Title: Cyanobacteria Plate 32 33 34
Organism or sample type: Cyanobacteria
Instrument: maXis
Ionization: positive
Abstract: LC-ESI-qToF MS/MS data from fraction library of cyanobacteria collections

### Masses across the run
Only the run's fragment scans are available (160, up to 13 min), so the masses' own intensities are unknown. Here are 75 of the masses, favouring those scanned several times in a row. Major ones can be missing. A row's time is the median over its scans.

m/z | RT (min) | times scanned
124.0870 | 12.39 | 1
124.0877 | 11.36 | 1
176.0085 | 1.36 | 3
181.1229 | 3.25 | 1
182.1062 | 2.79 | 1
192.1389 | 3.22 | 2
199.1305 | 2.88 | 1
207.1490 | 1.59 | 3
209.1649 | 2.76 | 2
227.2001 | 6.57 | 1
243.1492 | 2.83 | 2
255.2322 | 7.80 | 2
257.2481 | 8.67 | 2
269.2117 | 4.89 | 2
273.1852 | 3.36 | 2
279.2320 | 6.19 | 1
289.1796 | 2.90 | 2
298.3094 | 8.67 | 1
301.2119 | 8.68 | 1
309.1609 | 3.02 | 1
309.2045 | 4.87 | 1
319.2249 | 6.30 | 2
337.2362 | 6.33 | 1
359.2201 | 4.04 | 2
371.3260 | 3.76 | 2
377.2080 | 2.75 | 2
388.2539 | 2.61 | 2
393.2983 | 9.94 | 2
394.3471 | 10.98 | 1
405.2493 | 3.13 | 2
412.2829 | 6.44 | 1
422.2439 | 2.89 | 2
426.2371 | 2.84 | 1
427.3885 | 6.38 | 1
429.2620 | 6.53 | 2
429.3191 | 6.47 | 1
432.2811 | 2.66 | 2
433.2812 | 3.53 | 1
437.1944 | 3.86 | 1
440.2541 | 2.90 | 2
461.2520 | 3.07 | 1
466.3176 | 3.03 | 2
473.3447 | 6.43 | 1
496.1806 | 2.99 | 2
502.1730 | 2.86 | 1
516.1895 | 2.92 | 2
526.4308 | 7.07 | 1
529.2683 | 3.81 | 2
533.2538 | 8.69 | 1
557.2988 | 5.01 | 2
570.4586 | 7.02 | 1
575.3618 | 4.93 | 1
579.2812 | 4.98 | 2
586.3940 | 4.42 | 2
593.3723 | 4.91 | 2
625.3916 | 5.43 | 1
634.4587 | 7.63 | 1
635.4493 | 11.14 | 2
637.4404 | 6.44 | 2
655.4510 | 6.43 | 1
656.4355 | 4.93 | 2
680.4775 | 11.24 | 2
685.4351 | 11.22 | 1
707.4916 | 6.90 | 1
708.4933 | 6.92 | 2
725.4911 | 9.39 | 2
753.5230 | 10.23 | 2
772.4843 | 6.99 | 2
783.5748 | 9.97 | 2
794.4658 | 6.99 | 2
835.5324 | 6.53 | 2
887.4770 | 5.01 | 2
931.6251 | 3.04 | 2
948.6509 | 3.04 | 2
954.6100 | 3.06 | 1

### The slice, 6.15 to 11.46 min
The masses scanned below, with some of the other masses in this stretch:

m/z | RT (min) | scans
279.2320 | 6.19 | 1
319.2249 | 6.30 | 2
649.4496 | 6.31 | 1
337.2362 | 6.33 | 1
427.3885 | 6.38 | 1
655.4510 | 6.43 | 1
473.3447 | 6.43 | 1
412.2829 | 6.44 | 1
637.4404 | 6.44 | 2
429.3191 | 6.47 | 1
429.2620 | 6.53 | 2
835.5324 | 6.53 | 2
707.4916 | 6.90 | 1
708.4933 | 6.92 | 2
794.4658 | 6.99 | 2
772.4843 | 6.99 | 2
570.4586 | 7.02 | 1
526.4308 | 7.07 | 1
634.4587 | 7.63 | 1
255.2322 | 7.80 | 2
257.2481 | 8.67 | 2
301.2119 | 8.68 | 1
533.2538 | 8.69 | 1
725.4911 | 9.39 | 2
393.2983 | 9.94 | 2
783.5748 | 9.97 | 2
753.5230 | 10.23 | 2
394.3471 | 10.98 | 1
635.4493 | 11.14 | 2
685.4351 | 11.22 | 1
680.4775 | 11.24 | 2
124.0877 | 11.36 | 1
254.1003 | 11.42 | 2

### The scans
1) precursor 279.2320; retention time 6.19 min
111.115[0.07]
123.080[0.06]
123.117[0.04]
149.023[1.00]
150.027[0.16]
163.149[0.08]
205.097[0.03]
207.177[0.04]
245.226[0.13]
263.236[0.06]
Tentative composition C18H31O2+. A better scan would help confirm this. Much of the strong signal is not assigned to this ion.

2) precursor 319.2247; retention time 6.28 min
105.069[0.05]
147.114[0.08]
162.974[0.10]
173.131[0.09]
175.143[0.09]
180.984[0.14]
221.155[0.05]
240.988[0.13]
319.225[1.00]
Tentative composition C18H32NaO3+. A better scan would help confirm this.

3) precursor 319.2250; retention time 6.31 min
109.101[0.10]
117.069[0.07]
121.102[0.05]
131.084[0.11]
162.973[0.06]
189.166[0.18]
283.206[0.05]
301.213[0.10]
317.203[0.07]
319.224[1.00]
Neutral losses: H2O to 301.213. Small ions: 121.102 C9H13+, 109.101 C8H13+. No confident formula. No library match.

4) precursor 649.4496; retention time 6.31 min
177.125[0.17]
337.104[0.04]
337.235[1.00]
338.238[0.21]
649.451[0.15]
Tentative composition C32H66NaO11+. This ion alone may not settle the call. Estimated probability 0.70.

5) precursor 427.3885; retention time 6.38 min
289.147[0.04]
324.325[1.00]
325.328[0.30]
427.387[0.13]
Tentative composition C25H51N2O3+. Estimated probability 0.88.
Peak formulas, by exact mass: 324.325 C21H42NO+; 427.387 precursor
Possible structures for C25H50N2O3 [M+H]+ (probability): carboxymethyl-dimethyl-[3-(octadecanoylamino)propyl]azanium, CCCCCCCCCCCCCCCCCC(=O)NCCC[N+](C)(C)CC(=O)[O-]: 0.42; CC(C)CCCCCCCCCCCCCCC(=O)NCCC[N+](C)(C)CC(=O)[O-]: 0.06; something else: 0.52

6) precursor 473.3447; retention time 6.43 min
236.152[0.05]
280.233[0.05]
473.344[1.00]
C24H50NaO7+; most likely C24H50O7 as [M+Na]+. No structure assigned. This ion alone may not settle the call. Estimated probability 0.89.

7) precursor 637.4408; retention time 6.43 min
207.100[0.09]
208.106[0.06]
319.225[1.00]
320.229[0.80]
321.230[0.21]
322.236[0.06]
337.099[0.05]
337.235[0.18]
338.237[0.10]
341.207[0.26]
Tentative composition C35H61N2O8+. A better scan would help confirm this. Estimated probability 0.78.
Peak formulas, by exact mass: 207.100 C12H15O3+; 319.225 C20H31O3+; 338.237 C22H30N2O+•; 341.207 C17H29N2O5+

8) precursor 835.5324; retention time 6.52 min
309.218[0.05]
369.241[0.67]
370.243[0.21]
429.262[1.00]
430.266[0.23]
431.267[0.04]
Tentative composition C48H76NaO10+. Estimated probability 0.81.
Peak formulas, by exact mass: 309.218 C20H30NaO+

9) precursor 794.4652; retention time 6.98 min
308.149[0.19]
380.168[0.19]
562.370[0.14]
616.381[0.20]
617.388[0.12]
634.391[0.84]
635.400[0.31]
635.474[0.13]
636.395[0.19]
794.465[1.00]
C40H69NNaO13+; most likely C40H69NO13 as [M+Na]+. No structure assigned. Estimated probability 0.70.
Peak formulas, by exact mass: 308.149 C16H22NO5+; 616.381 C33H55NNaO8+; 635.474 C34H67O10+; 794.465 precursor

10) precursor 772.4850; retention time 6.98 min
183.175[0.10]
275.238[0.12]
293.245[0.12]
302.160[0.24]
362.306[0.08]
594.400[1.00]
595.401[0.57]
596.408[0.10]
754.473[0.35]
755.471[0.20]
Elutes with scan 9, and together they fit one molecule, C40H69NO13, as [M+Na]+ there and [M+H]+ here. That would make the ion C40H70NO13+.
Peak formulas, by exact mass: 183.175 C12H23O+; 275.238 C19H31O+; 302.160 C14H24NO6+; 362.306 C23H40NO2+; 594.400 C33H56NO8+; 595.401 C37H55O6+; 596.408 C37H56O6+•; 754.473 C40H68NO12+

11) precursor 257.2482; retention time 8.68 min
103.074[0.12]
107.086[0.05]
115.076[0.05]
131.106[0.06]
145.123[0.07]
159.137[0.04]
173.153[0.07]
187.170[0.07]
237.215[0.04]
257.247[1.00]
Tentative composition C16H33O2+.

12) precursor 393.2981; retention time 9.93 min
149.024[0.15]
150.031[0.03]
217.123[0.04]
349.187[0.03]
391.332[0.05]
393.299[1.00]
Tentative composition C22H42NaO4+. A better scan would help confirm this.

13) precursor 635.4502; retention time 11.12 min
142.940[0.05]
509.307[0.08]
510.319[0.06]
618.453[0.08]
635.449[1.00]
Tentative composition C35H64NaO8+. Estimated probability 0.64.
Peak formulas, by exact mass: 509.307 C26H46NaO8+; 635.449 precursor
Possible structures for C35H64O8 [M+Na]+ (probability): Annopentocin A, CCCCCCCCCCCCC(O)C(O)CCC(O)C1CCC(CC(O)CCCCCC(O)CC2=CC(C)OC2=O)O1: 0.16; Muricatocin a, CCCCCCCCCCCCC(O)C1CCC(C(O)CCC(O)CC(O)CCCCCC(O)CC2=CC(C)OC2=O)O1: 0.05; something else: 0.79

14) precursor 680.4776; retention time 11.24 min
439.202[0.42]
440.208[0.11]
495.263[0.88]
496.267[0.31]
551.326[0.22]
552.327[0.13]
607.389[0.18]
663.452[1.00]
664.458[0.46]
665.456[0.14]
[M+NH4]+ of C42H63O4P, probably Tris(2,4-di-tert-butylphenyl)phosphate, CC(C)(C)c1ccc(OP(=O)(Oc2ccc(C(C)(C)C)cc2C(C)(C)C)Oc2ccc(C(C)(C)C)cc2C(C)(C)C)c(C(C)(C)C)c1. Estimated probability 0.83. Likely class: Organic phosphoric acids and derivatives.
Peak formulas, by exact mass: 439.202 C26H32O4P+; 440.208 C26H33O4P+•; 495.263 C30H40O4P+; 551.326 C34H48O4P+; 607.389 C38H56O4P+; 663.452 C42H64O4P+
Possible structures for C42H63O4P [M+NH4]+ (probability): Tris(2,4-di-tert-butylphenyl)phosphate, CC(C)(C)c1ccc(OP(=O)(Oc2ccc(C(C)(C)C)cc2C(C)(C)C)Oc2ccc(C(C)(C)C)cc2C(C)(C)C)c(C(C)(C)C)c1: 0.83; something else: 0.17

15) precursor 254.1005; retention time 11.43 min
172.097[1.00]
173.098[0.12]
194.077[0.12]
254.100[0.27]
[M+Na]+ of C10H17NO5; a weak lead is 2-[acetyl(2-acetyloxyethyl)amino]ethyl acetate, CC(=O)OCCN(CCOC(C)=O)C(C)=O or something close to it. Estimated probability 0.51. Likely class: Carboxylic acids and derivatives.
Peak formulas, by exact mass: 172.097 C8H14NO3+; 254.100 precursor
Possible structures for C10H17NO5 [M+Na]+ (probability): 2-[acetyl(2-acetyloxyethyl)amino]ethyl acetate, CC(=O)OCCN(CCOC(C)=O)C(C)=O: 0.28; something else: 0.72

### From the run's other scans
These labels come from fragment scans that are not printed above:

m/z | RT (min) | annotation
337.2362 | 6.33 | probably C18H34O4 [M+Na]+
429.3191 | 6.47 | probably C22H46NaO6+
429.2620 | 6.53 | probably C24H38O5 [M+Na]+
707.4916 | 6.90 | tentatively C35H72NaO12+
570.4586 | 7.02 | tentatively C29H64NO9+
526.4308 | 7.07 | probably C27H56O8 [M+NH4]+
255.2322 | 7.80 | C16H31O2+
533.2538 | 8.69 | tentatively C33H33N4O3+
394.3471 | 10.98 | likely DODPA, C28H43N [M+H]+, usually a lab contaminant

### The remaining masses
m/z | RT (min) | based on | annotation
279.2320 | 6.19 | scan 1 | tentatively C18H31O2+ (the spectrum may be mixed)
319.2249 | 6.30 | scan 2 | tentatively C18H32NaO3+
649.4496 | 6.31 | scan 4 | tentatively C32H66NaO11+
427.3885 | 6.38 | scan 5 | tentatively C25H51N2O3+
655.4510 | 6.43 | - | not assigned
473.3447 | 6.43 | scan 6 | probably C24H50O7 [M+Na]+
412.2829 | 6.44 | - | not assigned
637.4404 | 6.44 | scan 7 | tentatively C35H61N2O8+
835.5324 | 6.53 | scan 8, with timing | probably [2M+Na]+ of the molecule that gives 429.2620 (C24H38O5)
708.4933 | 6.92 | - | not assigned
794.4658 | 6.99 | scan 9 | probably C40H69NO13 [M+Na]+
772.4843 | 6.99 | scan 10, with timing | probably [M+H]+ of the molecule that gives 794.4658 (C40H69NO13)
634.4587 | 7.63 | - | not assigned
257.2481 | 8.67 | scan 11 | tentatively C16H33O2+
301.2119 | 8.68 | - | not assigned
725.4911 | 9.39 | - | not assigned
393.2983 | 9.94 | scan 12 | tentatively C22H42NaO4+
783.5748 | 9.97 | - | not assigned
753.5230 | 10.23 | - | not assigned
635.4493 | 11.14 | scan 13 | tentatively C35H64NaO8+
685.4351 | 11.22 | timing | probably [M+Na]+ of the molecule that gives 680.4775 (likely Tris(2,4-di-tert-butylphenyl)phosphate), usually a lab contaminant
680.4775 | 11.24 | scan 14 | likely Tris(2,4-di-tert-butylphenyl)phosphate, C42H63O4P [M+NH4]+, usually a lab contaminant
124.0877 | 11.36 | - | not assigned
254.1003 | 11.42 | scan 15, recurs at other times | tentatively 2-[acetyl(2-acetyloxyethyl)amino]ethyl acetate or an isomer, C10H17NO5 [M+Na]+, usually a lab contaminant (perhaps background, or a peak's tail)

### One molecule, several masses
- At 6.53 min, 2 masses probably come from one molecule, C24H38O5: 429.2620 [M+Na]+ and 835.5324 [2M+Na]+.
- At 6.99 min, 2 masses probably come from one molecule, C40H69NO13: 794.4658 [M+Na]+ and 772.4843 [M+H]+.
- At 11.24 min, 2 masses probably come from one molecule, likely Tris(2,4-di-tert-butylphenyl)phosphate (C42H63O4P), usually a lab contaminant: 680.4775 [M+NH4]+ and 685.4351 [M+Na]+.